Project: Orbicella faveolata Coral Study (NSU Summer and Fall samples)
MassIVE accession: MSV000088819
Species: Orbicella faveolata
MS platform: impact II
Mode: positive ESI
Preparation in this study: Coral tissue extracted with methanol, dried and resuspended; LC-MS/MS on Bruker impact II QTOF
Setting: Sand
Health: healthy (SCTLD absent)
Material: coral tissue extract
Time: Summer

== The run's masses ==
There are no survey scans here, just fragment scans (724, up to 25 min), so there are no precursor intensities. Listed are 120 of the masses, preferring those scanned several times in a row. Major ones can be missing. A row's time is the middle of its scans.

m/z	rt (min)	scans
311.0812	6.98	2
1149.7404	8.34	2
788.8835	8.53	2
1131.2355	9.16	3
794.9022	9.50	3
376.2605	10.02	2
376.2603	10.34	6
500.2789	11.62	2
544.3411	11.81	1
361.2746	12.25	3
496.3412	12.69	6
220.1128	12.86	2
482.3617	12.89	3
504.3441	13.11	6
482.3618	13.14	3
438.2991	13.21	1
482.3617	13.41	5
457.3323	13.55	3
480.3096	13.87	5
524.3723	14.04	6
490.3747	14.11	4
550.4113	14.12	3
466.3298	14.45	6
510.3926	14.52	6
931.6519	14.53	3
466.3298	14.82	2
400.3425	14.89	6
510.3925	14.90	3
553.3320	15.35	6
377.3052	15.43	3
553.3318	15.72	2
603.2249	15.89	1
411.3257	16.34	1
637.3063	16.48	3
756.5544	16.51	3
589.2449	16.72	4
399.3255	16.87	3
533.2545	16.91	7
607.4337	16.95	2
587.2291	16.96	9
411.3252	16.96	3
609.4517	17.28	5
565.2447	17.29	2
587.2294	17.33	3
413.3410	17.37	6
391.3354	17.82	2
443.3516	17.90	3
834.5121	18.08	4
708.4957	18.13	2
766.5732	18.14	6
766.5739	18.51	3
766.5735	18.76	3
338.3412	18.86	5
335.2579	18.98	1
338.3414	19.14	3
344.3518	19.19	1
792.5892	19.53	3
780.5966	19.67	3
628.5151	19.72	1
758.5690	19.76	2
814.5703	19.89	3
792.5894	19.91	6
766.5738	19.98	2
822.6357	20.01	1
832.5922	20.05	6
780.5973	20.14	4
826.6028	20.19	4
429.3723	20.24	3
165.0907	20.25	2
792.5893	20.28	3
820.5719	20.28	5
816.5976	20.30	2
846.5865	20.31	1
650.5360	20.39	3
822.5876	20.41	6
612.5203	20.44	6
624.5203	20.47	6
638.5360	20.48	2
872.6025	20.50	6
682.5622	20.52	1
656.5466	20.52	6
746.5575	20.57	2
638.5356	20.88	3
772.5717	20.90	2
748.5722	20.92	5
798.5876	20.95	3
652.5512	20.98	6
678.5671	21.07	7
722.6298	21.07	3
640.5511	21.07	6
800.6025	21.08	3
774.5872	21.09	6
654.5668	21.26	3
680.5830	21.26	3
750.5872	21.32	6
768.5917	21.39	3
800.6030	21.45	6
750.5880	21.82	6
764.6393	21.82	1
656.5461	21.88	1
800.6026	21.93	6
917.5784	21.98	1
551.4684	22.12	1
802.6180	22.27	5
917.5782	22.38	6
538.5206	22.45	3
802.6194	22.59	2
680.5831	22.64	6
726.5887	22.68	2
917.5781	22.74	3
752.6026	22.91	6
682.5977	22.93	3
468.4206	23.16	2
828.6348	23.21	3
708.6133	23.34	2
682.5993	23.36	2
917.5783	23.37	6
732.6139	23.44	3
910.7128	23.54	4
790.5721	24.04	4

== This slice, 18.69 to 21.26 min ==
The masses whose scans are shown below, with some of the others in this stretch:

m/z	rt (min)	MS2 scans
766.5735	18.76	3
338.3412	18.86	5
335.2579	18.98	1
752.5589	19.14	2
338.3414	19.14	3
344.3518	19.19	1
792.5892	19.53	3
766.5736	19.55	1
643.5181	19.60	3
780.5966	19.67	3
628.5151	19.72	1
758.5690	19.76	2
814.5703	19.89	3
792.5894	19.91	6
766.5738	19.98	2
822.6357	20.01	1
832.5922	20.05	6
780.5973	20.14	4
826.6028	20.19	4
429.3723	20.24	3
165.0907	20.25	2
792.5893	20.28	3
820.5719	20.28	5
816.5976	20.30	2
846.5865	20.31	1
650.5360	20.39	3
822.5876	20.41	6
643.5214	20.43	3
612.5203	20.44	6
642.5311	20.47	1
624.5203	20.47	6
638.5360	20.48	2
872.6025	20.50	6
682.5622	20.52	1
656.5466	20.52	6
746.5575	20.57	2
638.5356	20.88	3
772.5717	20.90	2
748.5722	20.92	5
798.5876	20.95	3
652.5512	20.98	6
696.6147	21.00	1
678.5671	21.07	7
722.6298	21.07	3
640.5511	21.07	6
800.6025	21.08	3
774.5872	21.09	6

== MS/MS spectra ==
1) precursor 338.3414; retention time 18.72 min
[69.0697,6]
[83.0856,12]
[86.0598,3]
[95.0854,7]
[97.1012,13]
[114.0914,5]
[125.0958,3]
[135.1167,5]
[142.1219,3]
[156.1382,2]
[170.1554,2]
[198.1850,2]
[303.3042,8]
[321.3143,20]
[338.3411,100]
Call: Lipid FA 22:1 amide (C22H43NO, [M+H]+); chains and positions are not fixed.
Peak formulas, by exact mass:
m/z 69.0697 C5H9+
m/z 83.0856 C6H11+
m/z 86.0598 C4H8NO+
m/z 95.0854 C7H11+
m/z 97.1012 C7H13+
m/z 114.0914 C6H12NO+
m/z 125.0958 C8H13O+
m/z 135.1167 C10H15+
m/z 142.1219 C8H16NO+ loss of C14H28
m/z 156.1382 C9H18NO+ loss of C13H26
m/z 170.1554 C10H20NO+ loss of C12H24
m/z 198.1850 C12H24NO+ loss of C10H20
m/z 303.3042 C22H39+ loss of H2O + NH3
m/z 321.3143 C22H41O+ loss of NH3
m/z 338.3411 precursor

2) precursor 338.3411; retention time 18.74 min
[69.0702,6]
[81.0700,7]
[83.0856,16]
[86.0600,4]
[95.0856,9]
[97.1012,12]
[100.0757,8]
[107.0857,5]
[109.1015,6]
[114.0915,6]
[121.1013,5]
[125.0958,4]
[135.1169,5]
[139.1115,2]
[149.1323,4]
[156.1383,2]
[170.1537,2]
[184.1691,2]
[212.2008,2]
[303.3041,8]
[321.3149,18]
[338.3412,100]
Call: Tentative: FA 22:1 amide (C22H43NO, [M+H]+).
Peak formulas, by exact mass:
m/z 81.0700 C6H9+
m/z 83.0856 C6H11+
m/z 86.0600 C4H8NO+
m/z 95.0856 C7H11+
m/z 97.1012 C7H13+
m/z 100.0757 C5H10NO+
m/z 107.0857 C8H11+
m/z 109.1015 C8H13+
m/z 114.0915 C6H12NO+
m/z 121.1013 C9H13+
m/z 125.0958 C8H13O+
m/z 135.1169 C10H15+
m/z 139.1115 C9H15O+ loss of C13H29N
m/z 149.1323 C11H17+
m/z 156.1383 C9H18NO+ loss of C13H26
m/z 170.1537 C10H20NO+ loss of C12H24
m/z 184.1691 C11H22NO+ loss of C11H22
m/z 212.2008 C13H26NO+ loss of C9H18
m/z 303.3041 C22H39+ loss of H2O + NH3
m/z 321.3149 C22H41O+ loss of NH3
m/z 338.3412 precursor

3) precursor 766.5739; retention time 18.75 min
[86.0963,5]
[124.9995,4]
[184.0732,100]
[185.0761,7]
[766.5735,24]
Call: ether phosphatidylcholine; PC O-36:5; C44H80NO7P; [M+H]+.
Peak formulas, by exact mass:
m/z 86.0963 C5H12N+
m/z 124.9995 C2H6O4P+
m/z 766.5735 precursor

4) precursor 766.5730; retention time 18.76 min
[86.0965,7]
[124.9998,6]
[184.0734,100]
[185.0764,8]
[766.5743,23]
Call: Lipid: PC O-36:5 (C44H80NO7P, [M+H]+).
Peak formulas, by exact mass:
m/z 86.0965 C5H12N+
m/z 124.9998 C2H6O4P+
m/z 766.5743 precursor

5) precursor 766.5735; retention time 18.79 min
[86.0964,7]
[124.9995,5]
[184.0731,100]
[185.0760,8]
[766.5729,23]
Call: Lipid: PC O-36:5 (C44H80NO7P, [M+H]+). Only the total of carbons and double bonds is known.
Peak formulas, by exact mass:
m/z 86.0964 C5H12N+
m/z 124.9995 C2H6O4P+
m/z 766.5729 precursor

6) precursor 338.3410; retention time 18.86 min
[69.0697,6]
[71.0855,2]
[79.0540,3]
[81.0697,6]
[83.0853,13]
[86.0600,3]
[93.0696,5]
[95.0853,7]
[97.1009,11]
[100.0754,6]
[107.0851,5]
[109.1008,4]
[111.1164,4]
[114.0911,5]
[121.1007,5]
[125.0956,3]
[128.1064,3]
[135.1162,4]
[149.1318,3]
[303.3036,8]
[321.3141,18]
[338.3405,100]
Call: Lipid FA 22:1 amide (C22H43NO, [M+H]+), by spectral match.
Peak formulas, by exact mass:
m/z 69.0697 C5H9+
m/z 71.0855 C5H11+
m/z 79.0540 C6H7+
m/z 81.0697 C6H9+
m/z 83.0853 C6H11+
m/z 86.0600 C4H8NO+
m/z 93.0696 C7H9+
m/z 95.0853 C7H11+
m/z 97.1009 C7H13+
m/z 100.0754 C5H10NO+
m/z 107.0851 C8H11+
m/z 109.1008 C8H13+
m/z 111.1164 C8H15+
m/z 114.0911 C6H12NO+
m/z 121.1007 C9H13+
m/z 125.0956 C8H13O+
m/z 128.1064 C7H14NO+
m/z 135.1162 C10H15+
m/z 149.1318 C11H17+
m/z 303.3036 C22H39+ loss of H2O + NH3
m/z 321.3141 C22H41O+ loss of NH3
m/z 338.3405 precursor

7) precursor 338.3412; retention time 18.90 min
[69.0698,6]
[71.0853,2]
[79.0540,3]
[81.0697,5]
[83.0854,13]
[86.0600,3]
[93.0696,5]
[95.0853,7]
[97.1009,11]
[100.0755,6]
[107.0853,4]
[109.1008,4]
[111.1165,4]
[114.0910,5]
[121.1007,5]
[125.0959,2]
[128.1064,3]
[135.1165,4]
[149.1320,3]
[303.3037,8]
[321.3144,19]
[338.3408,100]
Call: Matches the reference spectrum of FA 22:1 amide: C22H43NO, ion [M+H]+.
Peak formulas, by exact mass:
m/z 69.0698 C5H9+
m/z 71.0853 C5H11+
m/z 79.0540 C6H7+
m/z 81.0697 C6H9+
m/z 83.0854 C6H11+
m/z 86.0600 C4H8NO+
m/z 93.0696 C7H9+
m/z 95.0853 C7H11+
m/z 97.1009 C7H13+
m/z 100.0755 C5H10NO+
m/z 107.0853 C8H11+
m/z 109.1008 C8H13+
m/z 111.1165 C8H15+
m/z 114.0910 C6H12NO+
m/z 121.1007 C9H13+
m/z 125.0959 C8H13O+
m/z 128.1064 C7H14NO+
m/z 135.1165 C10H15+
m/z 149.1320 C11H17+
m/z 303.3037 C22H39+ loss of H2O + NH3
m/z 321.3144 C22H41O+ loss of NH3
m/z 338.3408 precursor

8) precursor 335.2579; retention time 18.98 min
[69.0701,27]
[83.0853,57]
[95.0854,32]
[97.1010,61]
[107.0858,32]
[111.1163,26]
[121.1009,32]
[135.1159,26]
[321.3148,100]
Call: Composition C21H35O3+; not identified further. This scan alone may not settle the call.
Candidates for C21H34O3 [M+H]+, with the chance of each:
3-[(Z)-hexadec-7-enyl]-4-methylfuran-2,5-dione, CCCCCCCCC=CCCCCCCC1=C(C)C(=O)OC1=O 6%
CCCC(C)CC(C)CC(C)C=C(C)c1oc(=O)c(C)c(O)c1C 5%
other 89%
Peak formulas, by exact mass:
m/z 69.0701 C5H9+
m/z 83.0853 C6H11+
m/z 95.0854 C7H11+
m/z 97.1010 C7H13+
m/z 107.0858 C8H11+
m/z 111.1163 C8H15+
m/z 121.1009 C9H13+
m/z 135.1159 C10H15+

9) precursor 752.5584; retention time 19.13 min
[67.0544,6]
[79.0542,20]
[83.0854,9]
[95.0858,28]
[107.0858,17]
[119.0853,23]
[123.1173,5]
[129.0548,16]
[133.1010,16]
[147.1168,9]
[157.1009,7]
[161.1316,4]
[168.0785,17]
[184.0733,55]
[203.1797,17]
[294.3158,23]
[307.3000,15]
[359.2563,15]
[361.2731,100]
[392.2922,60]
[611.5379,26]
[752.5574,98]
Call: Composition C43H79NO7P+; not identified further. Likely class: Glycerophospholipids.
Peak formulas, by exact mass:
m/z 67.0544 C5H7+
m/z 79.0542 C6H7+
m/z 83.0854 C6H11+
m/z 95.0858 C7H11+
m/z 107.0858 C8H11+
m/z 119.0853 C9H11+
m/z 123.1173 C9H15+
m/z 129.0548 C6H9O3+
m/z 133.1010 C10H13+
m/z 147.1168 C11H15+
m/z 157.1009 C12H13+
m/z 161.1316 C12H17+
m/z 168.0785 C5H15NO3P+
m/z 203.1797 C15H23+
m/z 294.3158 C20H40N+
m/z 307.3000 C21H39O+
m/z 359.2563 C23H35O3+
m/z 361.2731 C23H37O3+
m/z 611.5379 C41H71O3+ loss of C2H8NO4P
m/z 752.5574 precursor

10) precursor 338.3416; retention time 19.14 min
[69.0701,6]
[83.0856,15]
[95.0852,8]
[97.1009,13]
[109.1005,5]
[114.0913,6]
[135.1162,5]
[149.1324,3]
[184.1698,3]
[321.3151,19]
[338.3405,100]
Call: Level 3: C22H43NO | [M+H]+ | FA 22:1 amide or isomer. (fatty acid amide).
Peak formulas, by exact mass:
m/z 69.0701 C5H9+
m/z 83.0856 C6H11+
m/z 95.0852 C7H11+
m/z 97.1009 C7H13+
m/z 109.1005 C8H13+
m/z 114.0913 C6H12NO+
m/z 135.1162 C10H15+
m/z 149.1324 C11H17+
m/z 321.3151 C22H41O+ loss of NH3
m/z 338.3405 precursor

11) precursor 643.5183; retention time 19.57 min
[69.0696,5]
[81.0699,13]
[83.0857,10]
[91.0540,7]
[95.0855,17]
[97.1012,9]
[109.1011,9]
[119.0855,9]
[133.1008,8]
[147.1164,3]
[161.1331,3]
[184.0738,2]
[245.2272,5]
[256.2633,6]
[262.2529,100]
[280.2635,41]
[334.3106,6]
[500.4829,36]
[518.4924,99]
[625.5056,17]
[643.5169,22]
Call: Ion C36H72N2O5P+, likely [M+H]+ of C36H71N2O5P; structure open.
Candidates for C36H71N2O5P [M+H]+, with the chance of each:
CCCCCCCCCC=CCCC=CC(O)C(COP(=O)(O)CCN)NC(=O)CCCCCCCCCCCCCCC 57%
other 43%
Peak formulas, by exact mass:
m/z 69.0696 C5H9+
m/z 81.0699 C6H9+
m/z 83.0857 C6H11+
m/z 91.0540 C7H7+
m/z 95.0855 C7H11+
m/z 97.1012 C7H13+
m/z 109.1011 C8H13+
m/z 119.0855 C9H11+
m/z 133.1008 C10H13+
m/z 245.2272 C18H29+
m/z 256.2633 C16H34NO+
m/z 262.2529 C18H32N+
m/z 280.2635 C18H34NO+
m/z 334.3106 C22H40NO+
m/z 500.4829 C34H62NO+
m/z 518.4924 C34H64NO2+ loss of C2H8NO3P
m/z 625.5056 C36H70N2O4P+ loss of H2O
m/z 643.5169 precursor

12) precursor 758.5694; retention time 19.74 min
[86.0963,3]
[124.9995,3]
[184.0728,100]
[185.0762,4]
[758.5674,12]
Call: A weak lead: PC 34:2, C42H80NO8P, [M+H]+.

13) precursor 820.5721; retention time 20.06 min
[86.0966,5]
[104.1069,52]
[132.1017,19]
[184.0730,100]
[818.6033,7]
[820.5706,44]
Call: Fragments with one fitting formula: 104.1069 C5H14NO+, 86.0966 C5H12N+.

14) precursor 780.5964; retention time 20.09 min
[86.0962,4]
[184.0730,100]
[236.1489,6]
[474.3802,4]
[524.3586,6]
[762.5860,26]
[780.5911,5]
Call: Best ion formula, uncertain: C45H83NO7P+.
Peak formulas, by exact mass:
m/z 86.0962 C5H12N+
m/z 762.5860 C45H81NO6P+ loss of H2O
m/z 780.5911 precursor

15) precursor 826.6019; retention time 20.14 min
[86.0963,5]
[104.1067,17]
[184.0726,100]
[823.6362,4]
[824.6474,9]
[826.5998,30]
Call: Fragments with one fitting formula: 104.1067 C5H14NO+, 86.0963 C5H12N+.

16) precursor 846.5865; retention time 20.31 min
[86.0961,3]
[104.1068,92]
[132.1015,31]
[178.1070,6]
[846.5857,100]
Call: Best ion formula, uncertain: C52H80NO8+.
Peak formulas, by exact mass:
m/z 104.1068 C5H14NO+
m/z 132.1015 C6H14NO2+
m/z 178.1070 C7H16NO4+
m/z 846.5857 precursor

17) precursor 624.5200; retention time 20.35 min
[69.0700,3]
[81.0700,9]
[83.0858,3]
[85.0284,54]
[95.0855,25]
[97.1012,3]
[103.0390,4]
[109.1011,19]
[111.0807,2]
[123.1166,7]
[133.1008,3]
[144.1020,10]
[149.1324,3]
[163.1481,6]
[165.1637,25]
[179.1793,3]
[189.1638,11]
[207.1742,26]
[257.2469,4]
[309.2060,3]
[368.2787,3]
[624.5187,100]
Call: Tentative formulas, best first: C37H70NO6+ 0.63. If C37H70NO6+: assigned ions: 368.2787 C21H38NO4+, 309.2060 C18H29O4+, 257.2469 C16H33O2+, 207.1742 C14H23O+, 189.1638 C14H21+, 179.1793 C13H23+, 165.1637 C12H21+, 163.1481 C12H19+, 149.1324 C11H17+, 133.1008 C10H13+, 123.1166 C9H15+, 111.0807 C7H11O+, 109.1011 C8H13+, 103.0390 C4H7O3+, 97.1012 C7H13+, 95.0855 C7H11+, 85.0284 C4H5O2+, 83.0858 C6H11+, 81.0700 C6H9+, 69.0700 C5H9+.

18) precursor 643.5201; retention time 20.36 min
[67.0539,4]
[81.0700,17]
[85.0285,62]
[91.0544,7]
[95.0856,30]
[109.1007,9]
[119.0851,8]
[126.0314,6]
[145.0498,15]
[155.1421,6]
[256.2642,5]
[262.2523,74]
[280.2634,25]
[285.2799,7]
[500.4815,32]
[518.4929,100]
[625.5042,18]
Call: Ion C36H72N2O5P+, likely [M+H]+ of C36H71N2O5P; structure open.
Candidates for C36H71N2O5P [M+H]+, with the chance of each:
CCCCCCCCCC=CCCC=CC(O)C(COP(=O)(O)CCN)NC(=O)CCCCCCCCCCCCCCC 57%
other 43%
Peak formulas, by exact mass:
m/z 81.0700 C6H9+
m/z 85.0285 C4H5O2+
m/z 91.0544 C7H7+
m/z 95.0856 C7H11+
m/z 109.1007 C8H13+
m/z 119.0851 C9H11+
m/z 126.0314 C2H9NO3P+
m/z 155.1421 C10H19O+
m/z 256.2642 C16H34NO+
m/z 262.2523 C18H32N+
m/z 280.2634 C18H34NO+
m/z 285.2799 C18H37O2+
m/z 500.4815 C34H62NO+
m/z 518.4929 C34H64NO2+ loss of C2H8NO3P
m/z 625.5042 C36H70N2O4P+ loss of H2O

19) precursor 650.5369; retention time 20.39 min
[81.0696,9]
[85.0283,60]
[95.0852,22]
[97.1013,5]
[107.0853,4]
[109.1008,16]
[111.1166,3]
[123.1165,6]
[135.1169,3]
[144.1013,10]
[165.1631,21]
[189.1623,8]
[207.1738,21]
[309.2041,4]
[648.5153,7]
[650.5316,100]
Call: Tentative formulas, best first: C39H72NO6+ 0.76. If C39H72NO6+: assigned product ions: 309.2041 C18H29O4+, 207.1738 C14H23O+, 165.1631 C12H21+, 135.1169 C10H15+, 123.1165 C9H15+, 111.1166 C8H15+, 109.1008 C8H13+, 107.0853 C8H11+, 97.1013 C7H13+, 95.0852 C7H11+, 85.0283 C4H5O2+, 81.0696 C6H9+.

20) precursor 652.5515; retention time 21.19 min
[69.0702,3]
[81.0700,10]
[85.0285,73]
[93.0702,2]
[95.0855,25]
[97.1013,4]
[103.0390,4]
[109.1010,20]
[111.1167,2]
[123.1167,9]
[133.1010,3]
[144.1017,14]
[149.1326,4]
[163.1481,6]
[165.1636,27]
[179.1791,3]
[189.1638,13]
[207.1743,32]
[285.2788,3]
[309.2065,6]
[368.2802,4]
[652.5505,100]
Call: Ion C39H74NO6+, likely [M]+ of C39H74NO6; structure open. This scan alone may not settle the call.
Peak formulas, by exact mass:
m/z 69.0702 C5H9+
m/z 81.0700 C6H9+
m/z 85.0285 C4H5O2+
m/z 95.0855 C7H11+
m/z 97.1013 C7H13+
m/z 103.0390 C4H7O3+
m/z 109.1010 C8H13+
m/z 123.1167 C9H15+
m/z 133.1010 C10H13+
m/z 144.1017 C7H14NO2+
m/z 149.1326 C11H17+
m/z 163.1481 C12H19+
m/z 165.1636 C12H21+
m/z 179.1791 C13H23+
m/z 189.1638 C14H21+
m/z 207.1743 C14H23O+
m/z 285.2788 C18H37O2+
m/z 309.2065 C18H29O4+
m/z 368.2802 C21H38NO4+
m/z 652.5505 precursor

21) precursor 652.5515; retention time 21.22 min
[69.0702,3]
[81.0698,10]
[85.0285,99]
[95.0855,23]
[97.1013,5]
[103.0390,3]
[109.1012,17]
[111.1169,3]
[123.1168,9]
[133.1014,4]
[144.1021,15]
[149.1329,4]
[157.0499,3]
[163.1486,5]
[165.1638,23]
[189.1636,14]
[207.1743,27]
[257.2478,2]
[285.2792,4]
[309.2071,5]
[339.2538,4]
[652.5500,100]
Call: Ion C39H74NO6+, likely [M]+ of C39H74NO6; structure open. This scan alone may not settle the call.
Peak formulas, by exact mass:
m/z 81.0698 C6H9+
m/z 85.0285 C4H5O2+
m/z 95.0855 C7H11+
m/z 97.1013 C7H13+
m/z 109.1012 C8H13+
m/z 123.1168 C9H15+
m/z 144.1021 C7H14NO2+
m/z 163.1486 C12H19+
m/z 165.1638 C12H21+
m/z 189.1636 C14H21+
m/z 207.1743 C14H23O+
m/z 285.2792 C18H37O2+
m/z 309.2071 C18H29O4+
m/z 652.5500 precursor

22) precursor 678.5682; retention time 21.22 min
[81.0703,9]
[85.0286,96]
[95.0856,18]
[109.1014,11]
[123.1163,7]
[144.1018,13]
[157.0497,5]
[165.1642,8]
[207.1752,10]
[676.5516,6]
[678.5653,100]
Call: Ion C41H76NO6+, likely [M]+ of C41H76NO6; structure open. This scan alone may not settle the call.
Peak formulas, by exact mass:
m/z 81.0703 C6H9+
m/z 85.0286 C4H5O2+
m/z 95.0856 C7H11+
m/z 109.1014 C8H13+
m/z 123.1163 C9H15+
m/z 144.1018 C7H14NO2+
m/z 157.0497 C7H9O4+
m/z 165.1642 C12H21+
m/z 207.1752 C14H23O+
m/z 678.5653 precursor

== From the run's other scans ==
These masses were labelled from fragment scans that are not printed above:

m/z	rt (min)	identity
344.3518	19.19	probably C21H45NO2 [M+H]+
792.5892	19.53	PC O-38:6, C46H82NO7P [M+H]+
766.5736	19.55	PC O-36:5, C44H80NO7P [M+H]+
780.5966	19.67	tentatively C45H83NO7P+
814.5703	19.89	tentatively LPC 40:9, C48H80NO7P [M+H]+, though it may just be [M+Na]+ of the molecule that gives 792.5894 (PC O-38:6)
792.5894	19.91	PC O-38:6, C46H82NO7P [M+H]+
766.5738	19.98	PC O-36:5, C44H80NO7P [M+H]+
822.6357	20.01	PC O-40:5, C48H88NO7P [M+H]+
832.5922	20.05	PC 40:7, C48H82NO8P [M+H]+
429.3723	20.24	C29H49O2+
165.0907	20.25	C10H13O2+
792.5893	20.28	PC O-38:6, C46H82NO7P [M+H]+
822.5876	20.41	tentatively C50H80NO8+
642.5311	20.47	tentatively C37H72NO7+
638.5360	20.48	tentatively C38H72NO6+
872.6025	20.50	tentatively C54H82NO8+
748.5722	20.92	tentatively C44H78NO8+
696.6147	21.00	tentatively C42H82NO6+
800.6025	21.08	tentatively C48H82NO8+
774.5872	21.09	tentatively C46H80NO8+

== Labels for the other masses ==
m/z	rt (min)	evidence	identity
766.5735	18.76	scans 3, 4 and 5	PC O-36:5, C44H80NO7P [M+H]+
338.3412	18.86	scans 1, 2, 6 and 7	FA 22:1 amide, C22H43NO [M+H]+, usually a lab contaminant
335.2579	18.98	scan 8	probably C21H35O3+
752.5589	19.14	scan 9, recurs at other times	C43H79NO7P+ (perhaps background, or a peak's tail)
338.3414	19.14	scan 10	tentatively FA 22:1 amide or an isomer, C22H43NO [M+H]+, usually a lab contaminant
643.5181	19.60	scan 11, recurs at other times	probably C36H71N2O5P [M+H]+ (perhaps background, or a peak's tail)
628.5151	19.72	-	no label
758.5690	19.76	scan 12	tentatively PC 34:2, C42H80NO8P [M+H]+
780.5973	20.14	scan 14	tentatively C45H83NO7P+
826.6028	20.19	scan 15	no label
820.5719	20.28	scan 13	no label
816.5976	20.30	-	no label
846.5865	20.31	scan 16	tentatively C52H80NO8+
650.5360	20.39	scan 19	no label
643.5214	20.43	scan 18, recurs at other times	probably C36H71N2O5P [M+H]+ (perhaps background, or a peak's tail)
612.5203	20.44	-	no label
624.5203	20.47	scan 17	no label
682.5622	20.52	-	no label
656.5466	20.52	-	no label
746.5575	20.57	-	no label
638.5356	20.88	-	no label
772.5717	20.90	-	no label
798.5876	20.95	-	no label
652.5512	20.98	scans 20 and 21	probably C39H74NO6 [M]+
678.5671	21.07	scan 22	probably C41H76NO6 [M]+
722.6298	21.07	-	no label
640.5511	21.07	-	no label